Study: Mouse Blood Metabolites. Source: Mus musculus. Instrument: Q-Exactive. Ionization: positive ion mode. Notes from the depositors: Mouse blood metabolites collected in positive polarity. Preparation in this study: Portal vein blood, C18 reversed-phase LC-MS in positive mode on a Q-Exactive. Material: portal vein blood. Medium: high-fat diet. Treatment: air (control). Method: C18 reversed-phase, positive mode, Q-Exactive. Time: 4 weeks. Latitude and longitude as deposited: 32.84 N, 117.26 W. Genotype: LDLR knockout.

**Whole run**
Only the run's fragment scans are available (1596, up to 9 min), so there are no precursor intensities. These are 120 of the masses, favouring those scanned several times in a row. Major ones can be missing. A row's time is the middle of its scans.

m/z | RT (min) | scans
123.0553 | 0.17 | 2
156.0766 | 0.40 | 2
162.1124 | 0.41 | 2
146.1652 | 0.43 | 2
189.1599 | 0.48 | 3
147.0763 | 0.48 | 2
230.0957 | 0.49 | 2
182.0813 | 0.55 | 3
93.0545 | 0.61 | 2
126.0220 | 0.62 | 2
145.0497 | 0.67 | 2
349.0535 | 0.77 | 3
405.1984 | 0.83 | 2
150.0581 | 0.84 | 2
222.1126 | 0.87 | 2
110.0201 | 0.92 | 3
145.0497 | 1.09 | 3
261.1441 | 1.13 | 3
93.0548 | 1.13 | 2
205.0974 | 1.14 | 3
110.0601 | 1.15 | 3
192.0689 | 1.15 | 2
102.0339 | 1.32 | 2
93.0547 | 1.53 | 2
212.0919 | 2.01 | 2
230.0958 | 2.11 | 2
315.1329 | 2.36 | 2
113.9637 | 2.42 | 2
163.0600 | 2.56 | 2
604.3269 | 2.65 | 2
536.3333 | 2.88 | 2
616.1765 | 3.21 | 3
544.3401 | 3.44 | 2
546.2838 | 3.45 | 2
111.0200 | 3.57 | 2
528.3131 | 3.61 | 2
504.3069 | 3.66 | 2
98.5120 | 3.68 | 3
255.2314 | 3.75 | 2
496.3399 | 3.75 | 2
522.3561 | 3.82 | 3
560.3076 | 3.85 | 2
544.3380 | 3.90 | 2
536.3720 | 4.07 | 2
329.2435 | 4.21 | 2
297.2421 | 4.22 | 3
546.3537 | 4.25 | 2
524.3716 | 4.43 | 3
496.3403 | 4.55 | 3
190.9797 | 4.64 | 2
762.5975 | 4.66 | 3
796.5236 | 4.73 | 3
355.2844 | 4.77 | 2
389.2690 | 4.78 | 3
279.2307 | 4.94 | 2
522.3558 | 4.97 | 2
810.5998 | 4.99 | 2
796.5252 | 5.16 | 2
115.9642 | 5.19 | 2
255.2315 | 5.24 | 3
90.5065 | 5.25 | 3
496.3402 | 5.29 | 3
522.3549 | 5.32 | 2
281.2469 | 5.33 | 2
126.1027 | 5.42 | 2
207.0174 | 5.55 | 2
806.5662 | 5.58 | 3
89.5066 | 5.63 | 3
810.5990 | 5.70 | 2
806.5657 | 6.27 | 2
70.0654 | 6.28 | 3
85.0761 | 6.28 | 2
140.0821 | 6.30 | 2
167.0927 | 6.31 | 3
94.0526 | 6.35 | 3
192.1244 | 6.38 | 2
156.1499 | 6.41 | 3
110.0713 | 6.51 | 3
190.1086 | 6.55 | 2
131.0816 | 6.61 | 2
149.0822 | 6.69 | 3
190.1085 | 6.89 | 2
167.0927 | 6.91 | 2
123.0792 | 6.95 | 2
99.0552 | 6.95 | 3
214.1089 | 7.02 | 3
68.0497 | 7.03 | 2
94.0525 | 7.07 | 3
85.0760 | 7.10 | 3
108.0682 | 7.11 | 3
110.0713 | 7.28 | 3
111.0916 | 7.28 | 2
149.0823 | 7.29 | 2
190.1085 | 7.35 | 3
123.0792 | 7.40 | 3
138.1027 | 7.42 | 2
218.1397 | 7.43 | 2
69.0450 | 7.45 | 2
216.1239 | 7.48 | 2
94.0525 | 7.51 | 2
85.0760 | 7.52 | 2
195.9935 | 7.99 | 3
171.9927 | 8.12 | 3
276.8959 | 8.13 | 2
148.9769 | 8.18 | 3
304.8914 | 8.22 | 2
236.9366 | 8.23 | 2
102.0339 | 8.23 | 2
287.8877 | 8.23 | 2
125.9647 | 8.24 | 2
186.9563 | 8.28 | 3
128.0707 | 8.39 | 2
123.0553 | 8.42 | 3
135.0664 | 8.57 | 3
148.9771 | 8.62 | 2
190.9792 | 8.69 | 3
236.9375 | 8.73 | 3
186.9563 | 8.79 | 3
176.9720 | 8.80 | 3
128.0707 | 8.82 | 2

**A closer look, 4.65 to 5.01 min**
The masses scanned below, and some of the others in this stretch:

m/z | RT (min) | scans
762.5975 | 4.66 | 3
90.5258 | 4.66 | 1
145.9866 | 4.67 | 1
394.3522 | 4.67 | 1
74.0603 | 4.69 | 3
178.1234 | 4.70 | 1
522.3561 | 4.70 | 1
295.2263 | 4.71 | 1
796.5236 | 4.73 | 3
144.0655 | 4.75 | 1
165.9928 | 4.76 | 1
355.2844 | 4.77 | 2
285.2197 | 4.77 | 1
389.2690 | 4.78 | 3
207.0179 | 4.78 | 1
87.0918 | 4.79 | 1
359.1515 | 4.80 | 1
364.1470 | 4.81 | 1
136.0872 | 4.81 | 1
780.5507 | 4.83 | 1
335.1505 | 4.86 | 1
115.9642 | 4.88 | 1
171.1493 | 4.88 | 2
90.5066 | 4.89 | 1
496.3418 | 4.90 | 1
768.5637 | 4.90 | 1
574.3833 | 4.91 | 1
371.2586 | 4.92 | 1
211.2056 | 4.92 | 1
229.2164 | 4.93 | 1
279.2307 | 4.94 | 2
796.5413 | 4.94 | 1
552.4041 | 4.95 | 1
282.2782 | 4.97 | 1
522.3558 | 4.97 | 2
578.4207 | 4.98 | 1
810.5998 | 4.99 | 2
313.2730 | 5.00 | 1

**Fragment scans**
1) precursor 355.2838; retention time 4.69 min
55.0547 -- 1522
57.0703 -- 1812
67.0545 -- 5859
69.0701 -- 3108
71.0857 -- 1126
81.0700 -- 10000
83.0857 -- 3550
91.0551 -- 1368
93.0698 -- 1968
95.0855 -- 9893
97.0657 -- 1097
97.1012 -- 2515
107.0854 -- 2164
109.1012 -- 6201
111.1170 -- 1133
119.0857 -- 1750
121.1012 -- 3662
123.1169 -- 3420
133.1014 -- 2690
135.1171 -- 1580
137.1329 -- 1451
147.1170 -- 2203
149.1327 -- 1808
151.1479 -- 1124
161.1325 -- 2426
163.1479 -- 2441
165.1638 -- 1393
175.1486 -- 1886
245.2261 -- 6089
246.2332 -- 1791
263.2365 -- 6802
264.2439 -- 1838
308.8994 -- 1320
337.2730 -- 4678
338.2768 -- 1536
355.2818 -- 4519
C21H39O4+; most likely C21H38O4 as [M+H]+. No structure assigned. Estimated probability 0.97.
Peak formulas, by exact mass:
  m/z 55.0547 C4H7+
  m/z 57.0703 C4H9+
  m/z 67.0545 C5H7+
  m/z 69.0701 C5H9+
  m/z 71.0857 C5H11+
  m/z 81.0700 C6H9+
  m/z 83.0857 C6H11+
  m/z 91.0551 C7H7+
  m/z 93.0698 C7H9+
  m/z 95.0855 C7H11+
  m/z 97.0657 C6H9O+
  m/z 97.1012 C7H13+
  m/z 107.0854 C8H11+
  m/z 109.1012 C8H13+
  m/z 111.1170 C8H15+
  m/z 119.0857 C9H11+
  m/z 121.1012 C9H13+
  m/z 123.1169 C9H15+
  m/z 133.1014 C10H13+
  m/z 135.1171 C10H15+
  m/z 137.1329 C10H17+
  m/z 147.1170 C11H15+
  m/z 149.1327 C11H17+
  m/z 151.1479 C11H19+
  m/z 161.1325 C12H17+
  m/z 163.1479 C12H19+
  m/z 165.1638 C12H21+
  m/z 175.1486 C13H19+
  m/z 245.2261 C18H29+
  m/z 246.2332 C18H30+•
  m/z 263.2365 C18H31O+ loss of C3H8O3
  m/z 337.2730 C21H37O3+ loss of H2O
  m/z 355.2818 precursor

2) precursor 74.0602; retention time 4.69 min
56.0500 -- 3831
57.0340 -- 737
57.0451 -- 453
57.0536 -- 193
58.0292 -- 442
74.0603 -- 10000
C3H8NO+; most likely C3H7NO as [M+H]+. No structure assigned. Estimated probability 0.96.
Structure candidates for C3H7NO [M+H]+, most likely first:
  Aminoacetone, CC(=O)CN (0.42)
  Acetone oxime, CC(C)=NO (0.06)
  N-Methylacetamide, CNC(C)=O (0.03)
  3-Aminopropanal, NCCC=O (0.03)
  none of these (0.46)
Peak formulas, by exact mass:
  m/z 56.0500 C3H6N+ loss of H2O
  m/z 57.0340 C3H5O+ loss of NH3
  m/z 58.0292 C2H4NO+ loss of CH4
  m/z 74.0603 precursor

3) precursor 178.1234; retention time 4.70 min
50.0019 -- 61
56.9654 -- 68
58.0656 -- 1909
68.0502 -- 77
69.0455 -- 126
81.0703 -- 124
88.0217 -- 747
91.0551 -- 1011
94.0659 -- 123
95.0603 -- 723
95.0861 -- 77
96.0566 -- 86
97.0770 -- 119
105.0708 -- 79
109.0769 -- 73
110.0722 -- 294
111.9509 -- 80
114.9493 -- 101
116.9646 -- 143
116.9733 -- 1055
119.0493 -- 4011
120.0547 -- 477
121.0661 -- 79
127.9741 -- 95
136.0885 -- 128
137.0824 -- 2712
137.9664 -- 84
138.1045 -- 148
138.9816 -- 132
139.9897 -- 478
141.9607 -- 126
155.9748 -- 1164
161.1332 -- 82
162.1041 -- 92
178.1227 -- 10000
C11H16NO+; most likely C11H16NO as [M]+. No structure assigned. Estimated probability 0.81.
Structure candidates for C11H16NO [M]+, most likely first:
  trimethyl(phenacyl)azanium, C[N+](C)(C)CC(=O)c1ccccc1 (0.32)
  (3-formylphenyl)methyl-trimethylazanium, C[N+](C)(C)Cc1cccc(C=O)c1 (0.04)
  (2-formylphenyl)methyl-trimethylazanium, C[N+](C)(C)Cc1ccccc1C=O (0.03)
  none of these (0.61)
Peak formulas, by exact mass:
  m/z 58.0656 C3H8N+
  m/z 91.0551 C7H7+ loss of C4H9NO
  m/z 119.0493 C8H7O+ loss of C3H9N
  m/z 137.0824 C8H11NO+•
  m/z 178.1227 precursor

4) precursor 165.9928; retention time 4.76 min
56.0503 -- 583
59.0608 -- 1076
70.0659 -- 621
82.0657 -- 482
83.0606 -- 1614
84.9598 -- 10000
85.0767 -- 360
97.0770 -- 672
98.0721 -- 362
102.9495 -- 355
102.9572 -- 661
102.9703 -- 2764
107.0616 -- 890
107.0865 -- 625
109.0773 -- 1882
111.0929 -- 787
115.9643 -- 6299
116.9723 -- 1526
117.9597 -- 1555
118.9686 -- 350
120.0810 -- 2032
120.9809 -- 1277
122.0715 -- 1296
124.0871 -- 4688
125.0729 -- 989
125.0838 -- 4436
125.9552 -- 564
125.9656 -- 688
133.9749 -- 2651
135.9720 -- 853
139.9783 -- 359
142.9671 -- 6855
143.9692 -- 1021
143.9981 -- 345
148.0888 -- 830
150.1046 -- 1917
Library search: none. No confident formula.

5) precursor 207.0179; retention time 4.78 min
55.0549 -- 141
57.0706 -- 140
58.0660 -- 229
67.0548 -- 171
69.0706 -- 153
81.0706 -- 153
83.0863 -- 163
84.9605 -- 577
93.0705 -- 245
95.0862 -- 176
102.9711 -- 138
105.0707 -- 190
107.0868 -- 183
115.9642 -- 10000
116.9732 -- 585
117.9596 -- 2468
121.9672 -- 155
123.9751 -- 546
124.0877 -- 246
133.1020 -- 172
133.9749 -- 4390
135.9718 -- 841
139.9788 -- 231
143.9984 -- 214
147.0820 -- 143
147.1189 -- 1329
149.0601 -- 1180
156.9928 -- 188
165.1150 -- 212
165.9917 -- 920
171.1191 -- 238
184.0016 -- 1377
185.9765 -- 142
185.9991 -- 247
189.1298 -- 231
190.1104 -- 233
Reads as inorganic or metal-containing ion. Estimated probability 0.80.

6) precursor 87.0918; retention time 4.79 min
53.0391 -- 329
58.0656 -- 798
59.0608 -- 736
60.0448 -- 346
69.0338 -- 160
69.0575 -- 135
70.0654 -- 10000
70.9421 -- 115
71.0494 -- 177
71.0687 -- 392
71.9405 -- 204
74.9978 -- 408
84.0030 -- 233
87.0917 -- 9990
[M+H]+ of C4H10N2; best candidate, uncertain: Piperazine, C1CNCCN1. Estimated probability 0.70.
Structure candidates for C4H10N2 [M+H]+, most likely first:
  Piperazine, C1CNCCN1 (0.70)
  pyrrolidin-3-amine, NC1CCNC1 (0.04)
  none of these (0.26)
Peak formulas, by exact mass:
  m/z 58.0656 C3H8N+ loss of CH3N
  m/z 59.0608 C2H7N2+ loss of C2H4
  m/z 70.0654 C4H8N+ loss of NH3
  m/z 87.0917 precursor

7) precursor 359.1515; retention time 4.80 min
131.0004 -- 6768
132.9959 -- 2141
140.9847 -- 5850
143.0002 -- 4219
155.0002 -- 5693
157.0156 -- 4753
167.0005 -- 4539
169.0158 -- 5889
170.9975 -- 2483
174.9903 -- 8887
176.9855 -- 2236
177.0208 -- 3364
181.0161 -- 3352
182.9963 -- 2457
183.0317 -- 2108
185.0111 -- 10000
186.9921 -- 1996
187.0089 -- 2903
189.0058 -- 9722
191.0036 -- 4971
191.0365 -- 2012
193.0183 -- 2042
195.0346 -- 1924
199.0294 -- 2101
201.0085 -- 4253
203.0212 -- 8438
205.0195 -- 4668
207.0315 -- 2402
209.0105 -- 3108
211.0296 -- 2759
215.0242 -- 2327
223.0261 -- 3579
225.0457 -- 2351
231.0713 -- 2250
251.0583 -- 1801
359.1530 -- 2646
Reads as metal adduct ion. Estimated probability 0.81.

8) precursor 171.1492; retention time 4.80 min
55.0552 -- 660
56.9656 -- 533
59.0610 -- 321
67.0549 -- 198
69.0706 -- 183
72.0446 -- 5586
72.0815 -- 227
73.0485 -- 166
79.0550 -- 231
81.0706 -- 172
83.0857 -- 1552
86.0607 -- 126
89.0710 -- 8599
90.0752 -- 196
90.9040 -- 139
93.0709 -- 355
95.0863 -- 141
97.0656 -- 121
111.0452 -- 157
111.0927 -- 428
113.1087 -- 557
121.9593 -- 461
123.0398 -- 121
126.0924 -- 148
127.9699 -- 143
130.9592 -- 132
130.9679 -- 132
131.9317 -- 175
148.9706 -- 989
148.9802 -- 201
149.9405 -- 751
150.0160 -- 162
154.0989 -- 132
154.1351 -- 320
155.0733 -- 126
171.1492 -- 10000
C9H19N2O+; most likely C9H18N2O as [M+H]+. No structure assigned. Estimated probability 0.87.
Structure candidates for C9H18N2O [M+H]+, most likely first:
  3-Cyclohexyl-1,1-dimethylurea, CN(C)C(=O)NC1CCCCC1 (0.27)
  none of these (0.73)
Peak formulas, by exact mass:
  m/z 55.0552 C4H7+
  m/z 72.0446 C3H6NO+ loss of C6H13N
  m/z 83.0857 C6H11+ loss of C3H8N2O
  m/z 89.0710 C3H9N2O+ loss of C6H10
  m/z 93.0709 C7H9+
  m/z 111.0927 C6H11N2+ loss of C3H8O
  m/z 171.1492 precursor

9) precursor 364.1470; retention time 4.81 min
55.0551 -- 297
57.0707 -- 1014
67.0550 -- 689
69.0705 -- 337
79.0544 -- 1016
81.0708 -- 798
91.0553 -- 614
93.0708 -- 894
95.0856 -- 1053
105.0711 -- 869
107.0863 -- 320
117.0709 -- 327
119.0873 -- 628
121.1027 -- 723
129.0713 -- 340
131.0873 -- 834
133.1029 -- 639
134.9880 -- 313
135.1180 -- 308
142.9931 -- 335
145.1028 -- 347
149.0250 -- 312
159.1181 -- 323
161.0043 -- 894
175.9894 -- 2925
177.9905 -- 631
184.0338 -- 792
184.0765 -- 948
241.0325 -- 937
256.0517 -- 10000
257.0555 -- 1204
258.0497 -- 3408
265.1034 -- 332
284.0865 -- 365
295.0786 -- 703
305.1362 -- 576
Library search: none. No confident formula. Fragments with one fitting formula: 105.0711 C8H9+, 95.0856 C7H11+, 93.0708 C7H9+, 91.0553 C7H7+, 81.0708 C6H9+, 79.0544 C6H7+, 67.0550 C5H7+, 57.0707 C4H9+.

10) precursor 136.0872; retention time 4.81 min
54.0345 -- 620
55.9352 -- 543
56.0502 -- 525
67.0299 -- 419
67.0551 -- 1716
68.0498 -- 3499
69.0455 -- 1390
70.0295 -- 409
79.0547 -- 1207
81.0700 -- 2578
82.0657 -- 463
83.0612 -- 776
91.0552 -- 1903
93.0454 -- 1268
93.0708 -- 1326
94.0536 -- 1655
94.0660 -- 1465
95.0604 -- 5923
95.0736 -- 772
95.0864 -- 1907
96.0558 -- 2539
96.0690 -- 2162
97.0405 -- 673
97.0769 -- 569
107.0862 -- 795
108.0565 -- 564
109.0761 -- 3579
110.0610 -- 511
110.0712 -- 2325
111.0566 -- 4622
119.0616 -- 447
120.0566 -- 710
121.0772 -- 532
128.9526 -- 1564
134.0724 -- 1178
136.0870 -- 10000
Ion formula probably C7H10N3+. Estimated probability 0.85.
Peak formulas, by exact mass:
  m/z 54.0345 C3H4N+ loss of C4H6N2
  m/z 56.0502 C3H6N+ loss of C4H4N2
  m/z 67.0299 C3H3N2+ loss of C4H7N
  m/z 67.0551 C5H7+ loss of C2H3N3
  m/z 68.0498 C4H6N+ loss of C3H4N2
  m/z 69.0455 C3H5N2+ loss of C4H5N
  m/z 79.0547 C6H7+ loss of CH3N3
  m/z 81.0700 C6H9+ loss of CHN3
  m/z 82.0657 C5H8N+ loss of C2H2N2
  m/z 83.0612 C4H7N2+ loss of C3H3N
  m/z 93.0454 C5H5N2+ loss of C2H5N
  m/z 94.0536 C5H6N2+•
  m/z 94.0660 C6H8N+ loss of CH2N2
  m/z 95.0604 C5H7N2+ loss of C2H3N
  m/z 96.0558 C4H6N3+ loss of C3H4
  m/z 97.0769 C5H9N2+ loss of C2HN
  m/z 108.0565 C5H6N3+ loss of C2H4
  m/z 109.0761 C6H9N2+ loss of HCN
  m/z 110.0712 C5H8N3+ loss of C2H2
  m/z 119.0616 C7H7N2+ loss of NH3
  m/z 120.0566 C6H6N3+ loss of CH4
  m/z 136.0870 precursor

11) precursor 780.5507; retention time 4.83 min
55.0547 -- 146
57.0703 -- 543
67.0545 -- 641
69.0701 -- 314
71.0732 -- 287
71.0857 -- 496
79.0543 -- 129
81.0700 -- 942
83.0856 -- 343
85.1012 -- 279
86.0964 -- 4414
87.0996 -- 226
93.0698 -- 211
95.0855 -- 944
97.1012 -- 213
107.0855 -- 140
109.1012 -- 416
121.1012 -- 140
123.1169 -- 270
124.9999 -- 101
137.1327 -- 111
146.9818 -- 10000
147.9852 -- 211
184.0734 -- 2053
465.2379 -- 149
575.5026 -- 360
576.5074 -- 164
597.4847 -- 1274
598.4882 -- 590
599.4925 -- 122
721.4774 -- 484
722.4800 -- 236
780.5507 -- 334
C42H80NNaO8P+; most likely C42H80NO8P as [M+Na]+. No structure assigned. Estimated probability 0.82. Likely class: Glycerophospholipids.
Peak formulas, by exact mass:
  m/z 57.0703 C4H9+
  m/z 67.0545 C5H7+
  m/z 71.0857 C5H11+
  m/z 81.0700 C6H9+
  m/z 86.0964 C5H12N+
  m/z 95.0855 C7H11+
  m/z 109.1012 C8H13+
  m/z 146.9818 C2H5NaO4P+
  m/z 721.4774 C39H71NaO8P+ loss of C3H9N
  m/z 780.5507 precursor

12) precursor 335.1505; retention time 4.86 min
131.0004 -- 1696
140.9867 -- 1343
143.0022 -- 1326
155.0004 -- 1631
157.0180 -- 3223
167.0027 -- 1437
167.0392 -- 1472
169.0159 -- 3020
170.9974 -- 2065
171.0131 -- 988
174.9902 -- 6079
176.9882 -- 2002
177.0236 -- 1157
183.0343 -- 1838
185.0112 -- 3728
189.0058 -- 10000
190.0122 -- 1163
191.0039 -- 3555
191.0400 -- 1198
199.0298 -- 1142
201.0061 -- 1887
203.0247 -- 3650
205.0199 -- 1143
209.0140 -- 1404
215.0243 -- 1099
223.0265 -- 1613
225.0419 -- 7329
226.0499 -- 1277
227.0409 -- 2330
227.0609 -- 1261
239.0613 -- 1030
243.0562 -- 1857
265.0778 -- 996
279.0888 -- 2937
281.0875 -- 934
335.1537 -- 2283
Likely nickel adduct ion: NiC16H27N3O+. Estimated probability 0.84.

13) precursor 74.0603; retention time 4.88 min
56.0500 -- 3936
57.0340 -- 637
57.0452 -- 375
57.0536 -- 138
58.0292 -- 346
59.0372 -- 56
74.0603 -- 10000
C3H8NO+; most likely C3H7NO as [M+H]+. No structure assigned. Estimated probability 0.96.
Structure candidates for C3H7NO [M+H]+, most likely first:
  Aminoacetone, CC(=O)CN (0.42)
  Acetone oxime, CC(C)=NO (0.06)
  N-Methylacetamide, CNC(C)=O (0.03)
  3-Aminopropanal, NCCC=O (0.03)
  none of these (0.46)
Peak formulas, by exact mass:
  m/z 56.0500 C3H6N+ loss of H2O
  m/z 57.0340 C3H5O+ loss of NH3
  m/z 58.0292 C2H4NO+ loss of CH4
  m/z 74.0603 precursor

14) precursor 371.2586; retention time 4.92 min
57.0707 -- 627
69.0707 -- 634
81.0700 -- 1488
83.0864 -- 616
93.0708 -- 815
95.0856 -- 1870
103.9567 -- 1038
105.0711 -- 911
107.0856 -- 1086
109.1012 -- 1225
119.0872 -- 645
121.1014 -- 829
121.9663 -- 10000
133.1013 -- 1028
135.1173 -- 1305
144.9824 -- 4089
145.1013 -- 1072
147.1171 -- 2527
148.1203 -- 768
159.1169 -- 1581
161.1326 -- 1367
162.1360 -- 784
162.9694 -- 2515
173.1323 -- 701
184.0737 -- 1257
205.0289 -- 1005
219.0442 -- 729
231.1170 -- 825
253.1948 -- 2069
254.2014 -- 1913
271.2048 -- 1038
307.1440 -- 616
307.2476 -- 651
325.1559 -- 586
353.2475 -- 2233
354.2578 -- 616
Ion formula C24H35O3+; adduct and structure open. Estimated probability 0.99. Likely class: Steroids and steroid derivatives.
Peak formulas, by exact mass:
  m/z 57.0707 C4H9+
  m/z 69.0707 C5H9+
  m/z 81.0700 C6H9+
  m/z 83.0864 C6H11+
  m/z 93.0708 C7H9+
  m/z 95.0856 C7H11+
  m/z 107.0856 C8H11+
  m/z 109.1012 C8H13+
  m/z 121.1014 C9H13+
  m/z 133.1013 C10H13+
  m/z 135.1173 C10H15+
  m/z 145.1013 C11H13+
  m/z 147.1171 C11H15+
  m/z 159.1169 C12H15+
  m/z 161.1326 C12H17+
  m/z 173.1323 C13H17+
  m/z 253.1948 C19H25+
  m/z 254.2014 C19H26+•
  m/z 271.2048 C19H27O+
  m/z 353.2475 C24H33O2+ loss of H2O

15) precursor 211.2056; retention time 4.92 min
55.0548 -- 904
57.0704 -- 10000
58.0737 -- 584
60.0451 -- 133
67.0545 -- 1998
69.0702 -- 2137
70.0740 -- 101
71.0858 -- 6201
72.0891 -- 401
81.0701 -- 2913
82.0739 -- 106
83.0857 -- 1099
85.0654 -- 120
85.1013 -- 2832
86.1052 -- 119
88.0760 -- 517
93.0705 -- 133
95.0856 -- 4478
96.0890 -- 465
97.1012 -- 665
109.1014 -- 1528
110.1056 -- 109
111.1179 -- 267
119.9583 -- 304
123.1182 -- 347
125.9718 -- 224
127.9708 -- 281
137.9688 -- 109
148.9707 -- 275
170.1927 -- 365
Tentatively Myristic acid, CCCCCCCCCCCCCC(=O)O or a related isomer (C14H28O2, [M+H-H2O]+). Estimated probability 0.60. Likely class: Fatty Acyls.
Peak formulas, by exact mass:
  m/z 55.0548 C4H7+
  m/z 57.0704 C4H9+
  m/z 67.0545 C5H7+
  m/z 69.0702 C5H9+
  m/z 71.0858 C5H11+
  m/z 81.0701 C6H9+
  m/z 83.0857 C6H11+
  m/z 85.1013 C6H13+
  m/z 95.0856 C7H11+
  m/z 97.1012 C7H13+
  m/z 109.1014 C8H13+

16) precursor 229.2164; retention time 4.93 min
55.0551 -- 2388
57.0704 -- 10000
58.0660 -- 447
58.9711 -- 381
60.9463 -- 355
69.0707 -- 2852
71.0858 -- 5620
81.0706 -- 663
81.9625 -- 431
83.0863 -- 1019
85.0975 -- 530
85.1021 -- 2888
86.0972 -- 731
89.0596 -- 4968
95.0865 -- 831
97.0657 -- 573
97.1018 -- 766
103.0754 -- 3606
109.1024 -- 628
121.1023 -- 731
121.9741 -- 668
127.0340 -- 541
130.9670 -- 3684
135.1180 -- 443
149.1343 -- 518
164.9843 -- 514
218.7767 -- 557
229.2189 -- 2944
Appears at about the same time as scan 15, and together they fit one molecule, C14H28O2, as [M+H-H2O]+ there and [M+H]+ here. Tentatively Myristic acid, CCCCCCCCCCCCCC(=O)O or a related isomer (C14H28O2, [M+H]+). Estimated probability 0.61. Likely class: Fatty Acyls.
Structure candidates for C14H28O2 [M+H]+, most likely first:
  Myristic acid, CCCCCCCCCCCCCC(=O)O (0.29)
  none of these (0.71)
Peak formulas, by exact mass:
  m/z 55.0551 C4H7+
  m/z 57.0704 C4H9+
  m/z 69.0707 C5H9+
  m/z 71.0858 C5H11+
  m/z 81.0706 C6H9+
  m/z 83.0863 C6H11+
  m/z 85.1021 C6H13+
  m/z 95.0865 C7H11+
  m/z 97.0657 C6H9O+
  m/z 97.1018 C7H13+
  m/z 103.0754 C5H11O2+
  m/z 109.1024 C8H13+
  m/z 121.1023 C9H13+
  m/z 229.2189 precursor

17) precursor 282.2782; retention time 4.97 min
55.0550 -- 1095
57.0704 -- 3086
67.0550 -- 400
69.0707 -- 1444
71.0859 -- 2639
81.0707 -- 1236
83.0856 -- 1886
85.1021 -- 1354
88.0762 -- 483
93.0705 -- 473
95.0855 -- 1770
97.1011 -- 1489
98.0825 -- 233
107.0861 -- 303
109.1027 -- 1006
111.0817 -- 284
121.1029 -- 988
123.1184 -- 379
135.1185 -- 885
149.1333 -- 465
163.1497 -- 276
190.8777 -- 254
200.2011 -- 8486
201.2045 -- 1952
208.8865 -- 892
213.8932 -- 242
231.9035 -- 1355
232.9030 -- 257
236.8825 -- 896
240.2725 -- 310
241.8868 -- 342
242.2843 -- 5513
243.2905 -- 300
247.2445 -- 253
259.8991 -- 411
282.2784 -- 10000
C18H36NO+; most likely C18H35NO as [M+H]+. No structure assigned. Estimated probability 0.84.
Peak formulas, by exact mass:
  m/z 55.0550 C4H7+
  m/z 57.0704 C4H9+
  m/z 67.0550 C5H7+
  m/z 69.0707 C5H9+
  m/z 71.0859 C5H11+
  m/z 81.0707 C6H9+
  m/z 83.0856 C6H11+
  m/z 85.1021 C6H13+
  m/z 88.0762 C4H10NO+
  m/z 93.0705 C7H9+
  m/z 95.0855 C7H11+
  m/z 97.1011 C7H13+
  m/z 149.1333 C11H17+
  m/z 200.2011 C12H26NO+ loss of C6H10
  m/z 282.2784 precursor

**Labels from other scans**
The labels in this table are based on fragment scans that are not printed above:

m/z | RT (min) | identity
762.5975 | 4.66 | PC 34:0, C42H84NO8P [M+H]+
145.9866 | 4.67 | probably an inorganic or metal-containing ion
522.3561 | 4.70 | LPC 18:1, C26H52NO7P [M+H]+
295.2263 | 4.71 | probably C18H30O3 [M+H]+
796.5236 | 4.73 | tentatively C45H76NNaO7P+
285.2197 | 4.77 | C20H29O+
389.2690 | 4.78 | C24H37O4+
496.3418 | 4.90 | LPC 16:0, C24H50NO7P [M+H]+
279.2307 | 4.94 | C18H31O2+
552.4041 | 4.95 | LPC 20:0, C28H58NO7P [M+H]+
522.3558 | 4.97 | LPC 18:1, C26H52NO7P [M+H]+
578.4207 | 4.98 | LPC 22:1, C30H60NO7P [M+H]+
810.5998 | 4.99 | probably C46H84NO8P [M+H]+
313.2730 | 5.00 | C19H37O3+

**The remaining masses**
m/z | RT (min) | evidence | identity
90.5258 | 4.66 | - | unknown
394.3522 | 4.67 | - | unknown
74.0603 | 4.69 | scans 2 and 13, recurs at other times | probably C3H7NO [M+H]+ (perhaps background, or a peak's tail)
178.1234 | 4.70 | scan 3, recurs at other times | probably C11H16NO [M]+ (perhaps background, or a peak's tail)
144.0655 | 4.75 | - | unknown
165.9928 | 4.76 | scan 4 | unknown
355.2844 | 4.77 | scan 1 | probably C21H38O4 [M+H]+
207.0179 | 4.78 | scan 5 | probably an inorganic or metal-containing ion
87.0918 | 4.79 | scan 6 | tentatively Piperazine, C4H10N2 [M+H]+
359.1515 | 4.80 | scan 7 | probably a metal adduct ion
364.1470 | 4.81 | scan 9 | unknown
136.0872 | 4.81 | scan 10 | tentatively C7H10N3+
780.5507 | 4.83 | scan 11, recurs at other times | probably C42H80NO8P [M+Na]+ (perhaps background, or a peak's tail)
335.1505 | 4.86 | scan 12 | probably a nickel adduct ion
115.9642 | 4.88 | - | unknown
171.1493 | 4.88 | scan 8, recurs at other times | probably C9H18N2O [M+H]+ (perhaps background, or a peak's tail)
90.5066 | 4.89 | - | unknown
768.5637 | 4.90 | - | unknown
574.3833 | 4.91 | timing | probably [M+Na]+ of the molecule that gives 552.4041 (LPC 20:0)
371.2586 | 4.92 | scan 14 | C24H35O3+
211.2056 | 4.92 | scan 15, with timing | probably [M+H-H2O]+ of the molecule that gives 229.2164 (tentatively Myristic acid or an isomer)
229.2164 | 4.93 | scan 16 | tentatively Myristic acid or an isomer, C14H28O2 [M+H]+
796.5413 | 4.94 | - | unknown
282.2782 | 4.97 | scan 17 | probably C18H35NO [M+H]+

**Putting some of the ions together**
- At 4.93 min, 2 masses probably come from one molecule, tentatively Myristic acid or an isomer (C14H28O2): 229.2164 [M+H]+ and 211.2056 [M+H-H2O]+.
- At 4.95 min, 2 masses probably come from one molecule, LPC 20:0 (C28H58NO7P): 552.4041 [M+H]+ and 574.3833 [M+Na]+.